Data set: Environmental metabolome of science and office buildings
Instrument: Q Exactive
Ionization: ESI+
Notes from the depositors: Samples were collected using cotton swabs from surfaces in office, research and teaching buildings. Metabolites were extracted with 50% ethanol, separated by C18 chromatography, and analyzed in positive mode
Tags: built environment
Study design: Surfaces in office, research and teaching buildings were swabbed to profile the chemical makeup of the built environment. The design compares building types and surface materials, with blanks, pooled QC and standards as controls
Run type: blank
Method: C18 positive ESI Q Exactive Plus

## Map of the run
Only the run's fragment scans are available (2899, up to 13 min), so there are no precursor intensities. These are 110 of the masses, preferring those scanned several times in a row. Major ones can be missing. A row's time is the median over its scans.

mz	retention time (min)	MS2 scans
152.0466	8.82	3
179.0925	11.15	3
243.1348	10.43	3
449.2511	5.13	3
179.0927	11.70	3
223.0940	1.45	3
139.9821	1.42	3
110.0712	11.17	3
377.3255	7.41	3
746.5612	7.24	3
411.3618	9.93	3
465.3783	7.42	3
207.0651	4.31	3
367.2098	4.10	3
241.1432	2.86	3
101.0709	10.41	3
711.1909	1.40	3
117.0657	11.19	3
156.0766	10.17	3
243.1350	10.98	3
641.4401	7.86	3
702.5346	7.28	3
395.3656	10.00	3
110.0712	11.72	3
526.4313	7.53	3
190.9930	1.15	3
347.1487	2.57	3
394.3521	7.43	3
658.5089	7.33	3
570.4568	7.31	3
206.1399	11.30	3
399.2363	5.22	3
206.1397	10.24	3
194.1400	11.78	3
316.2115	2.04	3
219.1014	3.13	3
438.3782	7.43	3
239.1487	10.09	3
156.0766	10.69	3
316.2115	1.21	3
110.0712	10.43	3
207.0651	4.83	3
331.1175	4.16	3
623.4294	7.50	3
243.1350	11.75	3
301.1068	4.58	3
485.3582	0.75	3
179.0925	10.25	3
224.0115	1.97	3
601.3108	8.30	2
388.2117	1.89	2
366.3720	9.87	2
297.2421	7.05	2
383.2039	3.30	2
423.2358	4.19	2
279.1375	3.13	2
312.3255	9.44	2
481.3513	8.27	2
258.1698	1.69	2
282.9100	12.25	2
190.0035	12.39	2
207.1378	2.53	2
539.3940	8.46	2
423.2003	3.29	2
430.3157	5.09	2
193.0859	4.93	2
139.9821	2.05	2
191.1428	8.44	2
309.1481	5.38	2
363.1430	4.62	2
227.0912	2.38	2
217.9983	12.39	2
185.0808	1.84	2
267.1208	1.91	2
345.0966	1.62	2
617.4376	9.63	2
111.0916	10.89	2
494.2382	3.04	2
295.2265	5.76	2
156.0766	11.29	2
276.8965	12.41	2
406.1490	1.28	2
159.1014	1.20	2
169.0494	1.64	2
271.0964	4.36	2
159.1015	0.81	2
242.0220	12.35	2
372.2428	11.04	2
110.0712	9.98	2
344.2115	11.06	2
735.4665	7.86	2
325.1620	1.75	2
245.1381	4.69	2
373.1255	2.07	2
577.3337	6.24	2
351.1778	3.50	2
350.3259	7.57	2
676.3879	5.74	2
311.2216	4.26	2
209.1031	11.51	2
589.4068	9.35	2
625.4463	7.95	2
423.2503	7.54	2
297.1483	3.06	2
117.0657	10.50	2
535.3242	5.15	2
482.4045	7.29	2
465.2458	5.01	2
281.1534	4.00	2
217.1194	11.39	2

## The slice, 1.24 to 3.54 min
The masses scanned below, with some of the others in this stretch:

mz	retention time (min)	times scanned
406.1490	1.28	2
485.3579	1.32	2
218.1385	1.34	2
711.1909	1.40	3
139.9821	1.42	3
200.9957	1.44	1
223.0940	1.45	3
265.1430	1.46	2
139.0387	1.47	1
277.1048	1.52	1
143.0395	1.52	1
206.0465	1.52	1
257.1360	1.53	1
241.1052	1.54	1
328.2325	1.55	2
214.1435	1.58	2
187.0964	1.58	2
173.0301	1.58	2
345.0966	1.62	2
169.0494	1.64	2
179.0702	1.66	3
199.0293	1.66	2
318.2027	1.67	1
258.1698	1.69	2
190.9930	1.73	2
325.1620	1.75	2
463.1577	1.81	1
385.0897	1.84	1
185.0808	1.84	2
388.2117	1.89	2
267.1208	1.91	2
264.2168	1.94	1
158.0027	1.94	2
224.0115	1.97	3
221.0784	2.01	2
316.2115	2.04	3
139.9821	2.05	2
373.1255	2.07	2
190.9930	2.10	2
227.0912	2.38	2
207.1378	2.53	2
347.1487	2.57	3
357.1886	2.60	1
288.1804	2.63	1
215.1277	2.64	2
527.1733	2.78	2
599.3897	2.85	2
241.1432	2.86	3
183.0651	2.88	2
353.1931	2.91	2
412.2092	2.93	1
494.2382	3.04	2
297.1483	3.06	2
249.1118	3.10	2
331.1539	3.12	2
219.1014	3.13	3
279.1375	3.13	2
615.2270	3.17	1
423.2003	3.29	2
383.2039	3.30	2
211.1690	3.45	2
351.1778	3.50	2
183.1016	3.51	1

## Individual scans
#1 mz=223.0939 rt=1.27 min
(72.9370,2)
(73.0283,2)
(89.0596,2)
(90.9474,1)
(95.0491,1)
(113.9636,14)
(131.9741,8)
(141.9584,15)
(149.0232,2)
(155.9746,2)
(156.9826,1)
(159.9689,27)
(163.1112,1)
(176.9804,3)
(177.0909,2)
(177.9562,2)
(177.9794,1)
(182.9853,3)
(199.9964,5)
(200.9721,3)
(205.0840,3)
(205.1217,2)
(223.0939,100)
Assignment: Best ion formula, uncertain: C10H16NaO4+. Another ion of the same compound would help confirm this.

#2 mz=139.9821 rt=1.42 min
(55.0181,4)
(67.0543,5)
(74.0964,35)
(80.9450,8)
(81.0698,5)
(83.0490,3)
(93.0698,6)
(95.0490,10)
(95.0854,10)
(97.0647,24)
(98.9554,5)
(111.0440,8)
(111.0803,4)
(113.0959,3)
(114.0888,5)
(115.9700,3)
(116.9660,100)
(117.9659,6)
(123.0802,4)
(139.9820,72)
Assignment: Formula: undetermined. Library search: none.

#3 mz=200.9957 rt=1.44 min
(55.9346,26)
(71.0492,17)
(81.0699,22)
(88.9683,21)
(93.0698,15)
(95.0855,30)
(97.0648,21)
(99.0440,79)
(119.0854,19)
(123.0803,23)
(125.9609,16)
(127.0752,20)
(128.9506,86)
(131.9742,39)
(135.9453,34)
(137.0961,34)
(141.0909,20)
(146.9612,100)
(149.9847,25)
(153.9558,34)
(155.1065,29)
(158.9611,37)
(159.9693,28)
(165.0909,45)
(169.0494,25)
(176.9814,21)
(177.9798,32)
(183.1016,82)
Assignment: Reads as inorganic or metal-containing ion. (p = 0.80)

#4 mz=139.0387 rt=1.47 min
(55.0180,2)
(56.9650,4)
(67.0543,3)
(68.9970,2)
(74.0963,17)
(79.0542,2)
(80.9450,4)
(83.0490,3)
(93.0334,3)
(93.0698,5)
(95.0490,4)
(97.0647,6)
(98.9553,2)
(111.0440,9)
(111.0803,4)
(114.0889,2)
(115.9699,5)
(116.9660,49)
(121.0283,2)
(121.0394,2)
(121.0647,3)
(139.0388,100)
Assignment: Composition C7H7O3+; not identified further.

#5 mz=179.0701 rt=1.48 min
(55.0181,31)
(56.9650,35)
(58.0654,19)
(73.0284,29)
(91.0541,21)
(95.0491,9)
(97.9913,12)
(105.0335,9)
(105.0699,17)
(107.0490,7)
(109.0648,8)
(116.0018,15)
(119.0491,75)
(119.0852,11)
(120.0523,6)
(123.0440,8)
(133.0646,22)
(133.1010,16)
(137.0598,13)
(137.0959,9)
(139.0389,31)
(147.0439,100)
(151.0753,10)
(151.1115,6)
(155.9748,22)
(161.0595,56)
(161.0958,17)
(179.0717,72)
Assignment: Neutral losses: H2O to 161.0595, CH4O to 147.0439, CH2O2 to 133.0646, C2H4O2 to 119.0491. Fragments with one fitting formula: 151.0753 C9H11O2+, 139.0389 C7H7O3+, 137.0598 C8H9O2+, 123.0440 C7H7O2+, 119.0852 C9H11+, 109.0648 C7H9O+, 107.0490 C7H7O+, 105.0699 C8H9+, 95.0491 C6H7O+, 91.0541 C7H7+, 73.0284 C3H5O2+, 58.0654 C3H8N+, 55.0181 C3H3O+. Commonly read as 91.0541 (benzyl or tropylium), though other structures fit. Formula: undetermined. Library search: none.

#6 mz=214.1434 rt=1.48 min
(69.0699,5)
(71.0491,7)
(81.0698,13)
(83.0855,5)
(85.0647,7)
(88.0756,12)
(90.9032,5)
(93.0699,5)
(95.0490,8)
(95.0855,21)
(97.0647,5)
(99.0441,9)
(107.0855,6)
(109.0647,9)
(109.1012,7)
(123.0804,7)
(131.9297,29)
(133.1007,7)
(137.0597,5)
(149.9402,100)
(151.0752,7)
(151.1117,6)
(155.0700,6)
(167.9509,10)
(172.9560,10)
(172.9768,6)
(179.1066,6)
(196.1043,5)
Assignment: Ion C11H20NO3+, likely [M+NH4]+ of C11H16O3; structure open. Much of the strong signal is not assigned to this ion.

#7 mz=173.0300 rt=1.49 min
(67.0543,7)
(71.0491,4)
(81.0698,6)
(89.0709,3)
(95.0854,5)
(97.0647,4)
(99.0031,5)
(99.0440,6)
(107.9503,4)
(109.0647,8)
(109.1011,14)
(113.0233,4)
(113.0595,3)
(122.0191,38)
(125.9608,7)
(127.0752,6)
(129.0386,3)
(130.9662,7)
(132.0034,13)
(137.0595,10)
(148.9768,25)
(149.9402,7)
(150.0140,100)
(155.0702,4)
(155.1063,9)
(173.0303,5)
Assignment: Fragments with one fitting formula: 99.0440 C5H7O2+. Formula: undetermined. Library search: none.

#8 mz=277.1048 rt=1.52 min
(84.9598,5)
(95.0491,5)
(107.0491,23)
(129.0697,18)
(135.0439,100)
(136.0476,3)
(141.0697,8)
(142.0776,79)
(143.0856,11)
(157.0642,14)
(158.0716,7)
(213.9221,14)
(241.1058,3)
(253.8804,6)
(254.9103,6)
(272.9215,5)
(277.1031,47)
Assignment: Best ion formula, uncertain: C13H18NaO5+. (p = 0.56).
Peak assignments:
  m/z 277.1031 C13H18NaO5+ precursor
  m/z 157.0642 C11H9O+
  m/z 143.0856 C11H11+
  m/z 142.0776 C11H10+•
  m/z 141.0697 C11H9+
  m/z 135.0439 C8H7O2+ loss of C5H11NaO3
  m/z 129.0697 C10H9+
  m/z 107.0491 C7H7O+ loss of C6H11NaO4
  m/z 95.0491 C6H7O+ loss of C7H11NaO4

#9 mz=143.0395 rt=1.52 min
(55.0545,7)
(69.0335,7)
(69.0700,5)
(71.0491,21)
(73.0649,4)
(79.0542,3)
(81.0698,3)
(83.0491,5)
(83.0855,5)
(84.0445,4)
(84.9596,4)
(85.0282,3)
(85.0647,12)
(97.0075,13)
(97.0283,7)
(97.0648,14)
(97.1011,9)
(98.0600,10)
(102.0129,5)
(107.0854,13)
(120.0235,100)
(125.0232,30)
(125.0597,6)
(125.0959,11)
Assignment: Fragments with one fitting formula: 98.0600 C5H8NO+, 97.0648 C6H9O+, 71.0491 C4H7O+, 69.0335 C4H5O+. Formula: undetermined. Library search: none.

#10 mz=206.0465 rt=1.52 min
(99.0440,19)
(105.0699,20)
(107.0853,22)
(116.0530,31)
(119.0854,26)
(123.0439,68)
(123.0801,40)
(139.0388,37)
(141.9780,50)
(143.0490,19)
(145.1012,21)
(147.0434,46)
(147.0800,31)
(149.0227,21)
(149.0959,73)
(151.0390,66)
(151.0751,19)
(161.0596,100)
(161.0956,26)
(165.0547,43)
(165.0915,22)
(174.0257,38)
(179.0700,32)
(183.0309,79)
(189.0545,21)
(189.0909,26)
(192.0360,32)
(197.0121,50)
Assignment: Fragments with one fitting formula: 139.0388 C7H7O3+, 123.0439 C7H7O2+, 99.0440 C5H7O2+. Formula: undetermined. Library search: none.

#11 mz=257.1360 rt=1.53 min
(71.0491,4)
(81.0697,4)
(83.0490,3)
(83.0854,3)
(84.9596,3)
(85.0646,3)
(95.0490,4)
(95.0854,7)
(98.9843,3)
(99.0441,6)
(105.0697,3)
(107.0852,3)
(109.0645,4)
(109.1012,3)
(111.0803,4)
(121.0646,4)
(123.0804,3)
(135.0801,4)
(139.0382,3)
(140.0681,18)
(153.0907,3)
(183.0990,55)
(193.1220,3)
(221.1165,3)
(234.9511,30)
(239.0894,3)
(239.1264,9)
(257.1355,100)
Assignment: Neutral losses: H2O to 239.1264. Fragments with one fitting formula: 107.0852 C8H11+, 105.0697 C8H9+, 95.0854 C7H11+, 85.0646 C5H9O+, 83.0854 C6H11+, 81.0697 C6H9+, 71.0491 C4H7O+. Formula: undetermined. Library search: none.

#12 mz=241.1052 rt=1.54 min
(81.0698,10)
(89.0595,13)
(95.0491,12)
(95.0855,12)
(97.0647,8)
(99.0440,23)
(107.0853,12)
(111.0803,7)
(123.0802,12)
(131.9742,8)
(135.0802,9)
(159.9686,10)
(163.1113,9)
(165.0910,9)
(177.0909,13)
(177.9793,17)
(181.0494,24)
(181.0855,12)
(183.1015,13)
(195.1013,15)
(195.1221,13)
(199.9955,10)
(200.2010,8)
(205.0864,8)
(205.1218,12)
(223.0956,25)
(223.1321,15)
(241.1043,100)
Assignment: Best ion formula, uncertain: C10H18NaO5+. (p = 0.57).
Peak assignments:
  m/z 241.1043 C10H18NaO5+ precursor
  m/z 183.1015 C10H15O3+
  m/z 181.0855 C10H13O3+
  m/z 165.0910 C10H13O2+
  m/z 135.0802 C9H11O+
  m/z 123.0802 C8H11O+
  m/z 111.0803 C7H11O+ loss of C3H7NaO4
  m/z 107.0853 C8H11+
  m/z 99.0440 C5H7O2+ loss of C5H11NaO3
  m/z 97.0647 C6H9O+ loss of C4H9NaO4
  m/z 95.0855 C7H11+ loss of C3H7NaO5
  m/z 95.0491 C6H7O+
  m/z 89.0595 C4H9O2+ loss of C6H9NaO3
  m/z 81.0698 C6H9+ loss of C4H9NaO5

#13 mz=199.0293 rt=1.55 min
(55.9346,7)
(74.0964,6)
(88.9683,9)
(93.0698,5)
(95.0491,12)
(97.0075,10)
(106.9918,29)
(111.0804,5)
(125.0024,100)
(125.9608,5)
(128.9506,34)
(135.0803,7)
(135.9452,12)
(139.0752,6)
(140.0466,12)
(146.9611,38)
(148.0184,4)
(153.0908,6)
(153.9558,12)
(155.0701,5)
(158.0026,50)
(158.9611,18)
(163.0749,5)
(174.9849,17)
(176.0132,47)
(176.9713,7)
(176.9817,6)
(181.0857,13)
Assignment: Formula: undetermined. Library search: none.

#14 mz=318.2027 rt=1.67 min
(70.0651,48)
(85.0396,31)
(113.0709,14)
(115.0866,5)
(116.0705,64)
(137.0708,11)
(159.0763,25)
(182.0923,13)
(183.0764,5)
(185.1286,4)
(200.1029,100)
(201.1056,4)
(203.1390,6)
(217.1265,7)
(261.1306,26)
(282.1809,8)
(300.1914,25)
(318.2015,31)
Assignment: Best ion formula, uncertain: C14H28N3O5+. (p = 0.51).
Peak assignments:
  m/z 318.2015 C14H28N3O5+ precursor
  m/z 300.1914 C14H26N3O4+ loss of H2O
  m/z 282.1809 C14H24N3O3+ loss of 2 H2O
  m/z 203.1390 C9H19N2O3+ loss of C5H9NO2
  m/z 200.1029 C8H14N3O3+ loss of C6H14O2
  m/z 159.0763 C6H11N2O3+ loss of C8H17NO2
  m/z 137.0708 C7H9N2O+
  m/z 116.0705 C5H10NO2+
  m/z 115.0866 C5H11N2O+
  m/z 113.0709 C5H9N2O+
  m/z 85.0396 C3H5N2O+
  m/z 70.0651 C4H8N+

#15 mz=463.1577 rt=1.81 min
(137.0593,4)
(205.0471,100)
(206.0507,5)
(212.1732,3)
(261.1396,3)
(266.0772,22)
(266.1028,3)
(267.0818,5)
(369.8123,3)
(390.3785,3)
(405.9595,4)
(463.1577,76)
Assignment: Ion C21H28NaO10+, likely [M+Na]+ of C21H28O10; structure open. This scan alone may not settle the call. (p = 0.84).
Structure candidates for C21H28O10 [M+Na]+, most likely first:
  COc1cc(C(O)C(CO)Oc2c(OC)cc(C(O)C(O)CO)cc2OC)ccc1O: 0.32
  something else: 0.68
Peak assignments:
  m/z 463.1577 C21H28NaO10+ precursor
  m/z 266.0772 C13H14O6+•
  m/z 205.0471 C9H10NaO4+

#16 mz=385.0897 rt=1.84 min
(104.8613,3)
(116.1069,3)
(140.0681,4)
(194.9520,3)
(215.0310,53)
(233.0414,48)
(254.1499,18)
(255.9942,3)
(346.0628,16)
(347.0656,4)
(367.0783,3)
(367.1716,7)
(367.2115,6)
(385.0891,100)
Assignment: Best ion formula, uncertain: C18H18NaO8+. (p = 0.77).
Peak assignments:
  m/z 385.0891 C18H18NaO8+ precursor
  m/z 367.0783 C18H16NaO7+ loss of H2O
  m/z 233.0414 C10H10NaO5+ loss of C8H8O3
  m/z 215.0310 C10H8NaO4+ loss of C8H10O4

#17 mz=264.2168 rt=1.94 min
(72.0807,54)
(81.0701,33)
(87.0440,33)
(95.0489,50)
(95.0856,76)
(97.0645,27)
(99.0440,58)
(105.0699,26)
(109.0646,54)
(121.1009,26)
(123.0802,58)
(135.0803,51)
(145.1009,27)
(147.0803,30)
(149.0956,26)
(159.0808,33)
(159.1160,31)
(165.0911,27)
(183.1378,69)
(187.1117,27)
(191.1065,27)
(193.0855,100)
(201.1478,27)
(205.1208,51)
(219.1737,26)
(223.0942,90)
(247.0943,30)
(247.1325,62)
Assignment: Best ion formula, uncertain: C13H30NO4+. The call may need more than this one scan. (p = 0.59).
Peak assignments:
  m/z 201.1478 C11H21O3+
  m/z 183.1378 C11H19O2+
  m/z 145.1009 C11H13+
  m/z 135.0803 C9H11O+
  m/z 123.0802 C8H11O+
  m/z 121.1009 C9H13+
  m/z 109.0646 C7H9O+
  m/z 105.0699 C8H9+
  m/z 99.0440 C5H7O2+
  m/z 97.0645 C6H9O+
  m/z 95.0856 C7H11+
  m/z 95.0489 C6H7O+
  m/z 87.0440 C4H7O2+
  m/z 81.0701 C6H9+

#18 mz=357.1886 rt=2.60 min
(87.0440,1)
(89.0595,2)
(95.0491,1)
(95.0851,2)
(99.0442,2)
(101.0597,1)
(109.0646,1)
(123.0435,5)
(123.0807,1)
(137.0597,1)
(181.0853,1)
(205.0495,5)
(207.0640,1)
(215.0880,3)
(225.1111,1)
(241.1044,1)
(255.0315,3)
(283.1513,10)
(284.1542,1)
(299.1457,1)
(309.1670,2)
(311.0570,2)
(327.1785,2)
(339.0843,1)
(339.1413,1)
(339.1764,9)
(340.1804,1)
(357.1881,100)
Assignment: Ion C16H30NaO7+, likely [M+Na]+ of C16H30O7; structure open. (p = 0.74).
Peak assignments:
  m/z 357.1881 C16H30NaO7+ precursor
  m/z 339.1764 C16H28NaO6+ loss of H2O
  m/z 327.1785 C15H28NaO6+ loss of CH2O
  m/z 309.1670 C15H26NaO5+ loss of CH4O2
  m/z 299.1457 C13H24NaO6+ loss of C3H6O
  m/z 283.1513 C13H24NaO5+ loss of C3H6O2
  m/z 241.1044 C10H18NaO5+ loss of C6H12O2
  m/z 215.0880 C8H16NaO5+ loss of C8H14O2
  m/z 181.0853 C10H13O3+
  m/z 137.0597 C8H9O2+
  m/z 123.0807 C8H11O+
  m/z 123.0435 C7H7O2+
  m/z 109.0646 C7H9O+
  m/z 101.0597 C5H9O2+
  m/z 99.0442 C5H7O2+
  m/z 95.0851 C7H11+
  m/z 95.0491 C6H7O+
  m/z 89.0595 C4H9O2+
  m/z 87.0440 C4H7O2+

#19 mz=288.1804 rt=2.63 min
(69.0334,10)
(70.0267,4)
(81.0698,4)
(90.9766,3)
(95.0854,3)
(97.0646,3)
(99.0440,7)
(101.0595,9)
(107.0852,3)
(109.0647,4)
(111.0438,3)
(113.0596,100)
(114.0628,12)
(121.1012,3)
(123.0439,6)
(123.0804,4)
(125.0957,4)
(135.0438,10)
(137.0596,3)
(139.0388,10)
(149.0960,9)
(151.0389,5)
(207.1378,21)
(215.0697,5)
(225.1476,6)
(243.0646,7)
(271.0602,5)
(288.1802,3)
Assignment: Best ion formula, uncertain: C14H26NO5+. (p = 0.66).
Peak assignments:
  m/z 288.1802 C14H26NO5+ precursor
  m/z 225.1476 C13H21O3+ loss of CH5NO2
  m/z 207.1378 C13H19O2+
  m/z 151.0389 C8H7O3+
  m/z 149.0960 C10H13O+
  m/z 139.0388 C7H7O3+
  m/z 135.0438 C8H7O2+
  m/z 123.0439 C7H7O2+
  m/z 113.0596 C6H9O2+ loss of C8H17NO3
  m/z 109.0647 C7H9O+ loss of C7H17NO4
  m/z 101.0595 C5H9O2+ loss of C9H17NO3
  m/z 99.0440 C5H7O2+ loss of C9H19NO3
  m/z 69.0334 C4H5O+

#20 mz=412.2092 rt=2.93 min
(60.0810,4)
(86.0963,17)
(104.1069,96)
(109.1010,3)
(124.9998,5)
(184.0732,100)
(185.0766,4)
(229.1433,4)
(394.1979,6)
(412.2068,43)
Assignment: A weak lead: LPC 9:1;O, C17H34NO8P, [M+H]+. (p = 0.76).
Peak assignments:
  m/z 412.2068 C17H35NO8P+ precursor
  m/z 394.1979 C17H33NO7P+ loss of H2O
  m/z 184.0732 C5H15NO4P+
  m/z 124.9998 C2H6O4P+
  m/z 104.1069 C5H14NO+
  m/z 86.0963 C5H12N+
  m/z 60.0810 C3H10N+

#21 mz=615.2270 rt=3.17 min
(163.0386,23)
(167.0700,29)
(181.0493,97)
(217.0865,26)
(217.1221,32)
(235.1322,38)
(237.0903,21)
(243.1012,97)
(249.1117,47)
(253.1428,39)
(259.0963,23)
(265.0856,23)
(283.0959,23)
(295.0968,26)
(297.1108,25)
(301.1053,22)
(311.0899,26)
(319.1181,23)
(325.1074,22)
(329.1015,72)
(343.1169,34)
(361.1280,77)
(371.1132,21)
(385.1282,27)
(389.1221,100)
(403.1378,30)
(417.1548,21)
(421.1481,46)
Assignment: Ion C28H39O15+, likely [M+H]+ of C28H38O15; structure open. (p = 0.76).
Peak assignments:
  m/z 421.1481 C21H25O9+ loss of C7H14O6
  m/z 417.1548 C22H25O8+ loss of C6H14O7
  m/z 403.1378 C21H23O8+
  m/z 389.1221 C20H21O8+
  m/z 361.1280 C19H21O7+
  m/z 343.1169 C19H19O6+
  m/z 329.1015 C18H17O6+
  m/z 325.1074 C19H17O5+
  m/z 319.1181 C17H19O6+
  m/z 297.1108 C18H17O4+
  m/z 295.0968 C18H15O4+
  m/z 283.0959 C17H15O4+
  m/z 265.0856 C17H13O3+
  m/z 259.0963 C15H15O4+
  m/z 253.1428 C14H21O4+
  m/z 249.1117 C14H17O4+
  m/z 243.1012 C15H15O3+
  m/z 237.0903 C16H13O2+
  m/z 235.1322 C14H19O3+
  m/z 217.1221 C14H17O2+
  m/z 217.0865 C13H13O3+
  m/z 181.0493 C9H9O4+
  m/z 167.0700 C9H11O3+
  m/z 163.0386 C9H7O3+

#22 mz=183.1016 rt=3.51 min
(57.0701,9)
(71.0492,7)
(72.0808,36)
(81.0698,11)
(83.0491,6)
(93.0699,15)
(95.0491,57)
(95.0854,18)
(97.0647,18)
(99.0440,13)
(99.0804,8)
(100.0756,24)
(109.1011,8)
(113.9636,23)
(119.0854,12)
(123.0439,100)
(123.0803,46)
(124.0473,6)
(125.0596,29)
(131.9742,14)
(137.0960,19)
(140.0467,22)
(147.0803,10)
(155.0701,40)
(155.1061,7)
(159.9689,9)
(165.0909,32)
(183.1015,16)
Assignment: Ion C10H15O3+, likely [M+H]+ of C10H14O3; structure open. (p = 0.89).
Peak assignments:
  m/z 183.1015 C10H15O3+ precursor
  m/z 165.0909 C10H13O2+ loss of H2O
  m/z 155.1061 C9H15O2+ loss of CO
  m/z 155.0701 C8H11O3+ loss of C2H4
  m/z 147.0803 C10H11O+ loss of 2 H2O
  m/z 140.0467 C7H8O3+•
  m/z 137.0960 C9H13O+ loss of CH2O2
  m/z 125.0596 C7H9O2+ loss of C3H6O
  m/z 123.0803 C8H11O+ loss of C2H4O2
  m/z 123.0439 C7H7O2+ loss of C3H8O
  m/z 119.0854 C9H11+ loss of CH2O2 + H2O
  m/z 109.1011 C8H13+ loss of C2H2O3
  m/z 99.0804 C6H11O+ loss of C4H4O2
  m/z 99.0440 C5H7O2+ loss of C5H8O
  m/z 97.0647 C6H9O+ loss of C4H6O2
  m/z 95.0854 C7H11+ loss of C3H4O3
  m/z 95.0491 C6H7O+ loss of C4H8O2
  m/z 93.0699 C7H9+ loss of C3H6O3
  m/z 83.0491 C5H7O+ loss of C5H8O2
  m/z 81.0698 C6H9+ loss of C4H6O3
  m/z 71.0492 C4H7O+ loss of C6H8O2
  m/z 57.0701 C4H9+ loss of C6H6O3

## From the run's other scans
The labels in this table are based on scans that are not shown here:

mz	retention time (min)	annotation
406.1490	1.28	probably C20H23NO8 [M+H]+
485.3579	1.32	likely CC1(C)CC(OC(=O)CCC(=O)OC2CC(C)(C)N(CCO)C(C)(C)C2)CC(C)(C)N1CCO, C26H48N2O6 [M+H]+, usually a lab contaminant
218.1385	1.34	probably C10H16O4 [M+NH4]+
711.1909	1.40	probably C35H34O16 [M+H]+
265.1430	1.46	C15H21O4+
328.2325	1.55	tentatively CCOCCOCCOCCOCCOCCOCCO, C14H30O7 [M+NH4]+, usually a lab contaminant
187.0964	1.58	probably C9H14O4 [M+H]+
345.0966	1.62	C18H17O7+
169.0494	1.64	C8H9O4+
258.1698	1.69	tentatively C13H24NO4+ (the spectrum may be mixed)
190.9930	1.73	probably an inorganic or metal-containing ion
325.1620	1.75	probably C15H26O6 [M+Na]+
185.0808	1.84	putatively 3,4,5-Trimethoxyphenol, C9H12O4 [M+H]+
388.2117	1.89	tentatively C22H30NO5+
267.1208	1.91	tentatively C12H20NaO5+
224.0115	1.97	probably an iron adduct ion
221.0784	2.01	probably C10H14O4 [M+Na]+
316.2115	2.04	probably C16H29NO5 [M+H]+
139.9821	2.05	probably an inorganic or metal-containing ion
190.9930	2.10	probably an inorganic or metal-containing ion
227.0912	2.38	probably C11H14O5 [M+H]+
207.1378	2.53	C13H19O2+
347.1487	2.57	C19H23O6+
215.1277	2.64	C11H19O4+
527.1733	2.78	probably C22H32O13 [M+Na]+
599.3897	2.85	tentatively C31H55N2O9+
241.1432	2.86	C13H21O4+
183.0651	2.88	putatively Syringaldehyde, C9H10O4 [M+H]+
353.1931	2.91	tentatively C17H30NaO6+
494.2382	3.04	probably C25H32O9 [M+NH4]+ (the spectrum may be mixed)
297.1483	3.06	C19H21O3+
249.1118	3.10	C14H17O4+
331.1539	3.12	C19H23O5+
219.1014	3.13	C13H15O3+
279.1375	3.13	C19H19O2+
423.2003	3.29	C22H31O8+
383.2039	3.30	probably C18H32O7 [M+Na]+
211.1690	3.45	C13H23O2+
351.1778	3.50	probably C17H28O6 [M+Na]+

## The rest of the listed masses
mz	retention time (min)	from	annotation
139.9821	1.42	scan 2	unknown
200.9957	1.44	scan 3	probably an inorganic or metal-containing ion
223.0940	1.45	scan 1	tentatively C10H16NaO4+
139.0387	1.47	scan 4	probably C7H7O3+
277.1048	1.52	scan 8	tentatively C13H18NaO5+
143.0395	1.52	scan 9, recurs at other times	unknown (perhaps background, or a peak's tail)
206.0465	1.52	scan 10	unknown
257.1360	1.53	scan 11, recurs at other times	unknown (perhaps background, or a peak's tail)
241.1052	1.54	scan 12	tentatively C10H18NaO5+
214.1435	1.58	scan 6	probably C11H16O3 [M+NH4]+ (the spectrum may be mixed)
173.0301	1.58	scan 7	unknown
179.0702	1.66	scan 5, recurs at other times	unknown (perhaps background, or a peak's tail)
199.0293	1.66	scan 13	unknown
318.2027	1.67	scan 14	tentatively C14H28N3O5+
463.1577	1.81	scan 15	probably C21H28O10 [M+Na]+
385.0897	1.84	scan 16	tentatively C18H18NaO8+
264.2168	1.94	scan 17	tentatively C13H30NO4+
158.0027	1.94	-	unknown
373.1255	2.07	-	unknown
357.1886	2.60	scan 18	probably C16H30O7 [M+Na]+
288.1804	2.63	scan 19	tentatively C14H26NO5+
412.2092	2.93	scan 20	tentatively LPC 9:1;O, C17H34NO8P [M+H]+
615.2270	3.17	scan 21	probably C28H38O15 [M+H]+
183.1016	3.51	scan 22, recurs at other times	probably C10H14O3 [M+H]+ (perhaps background, or a peak's tail)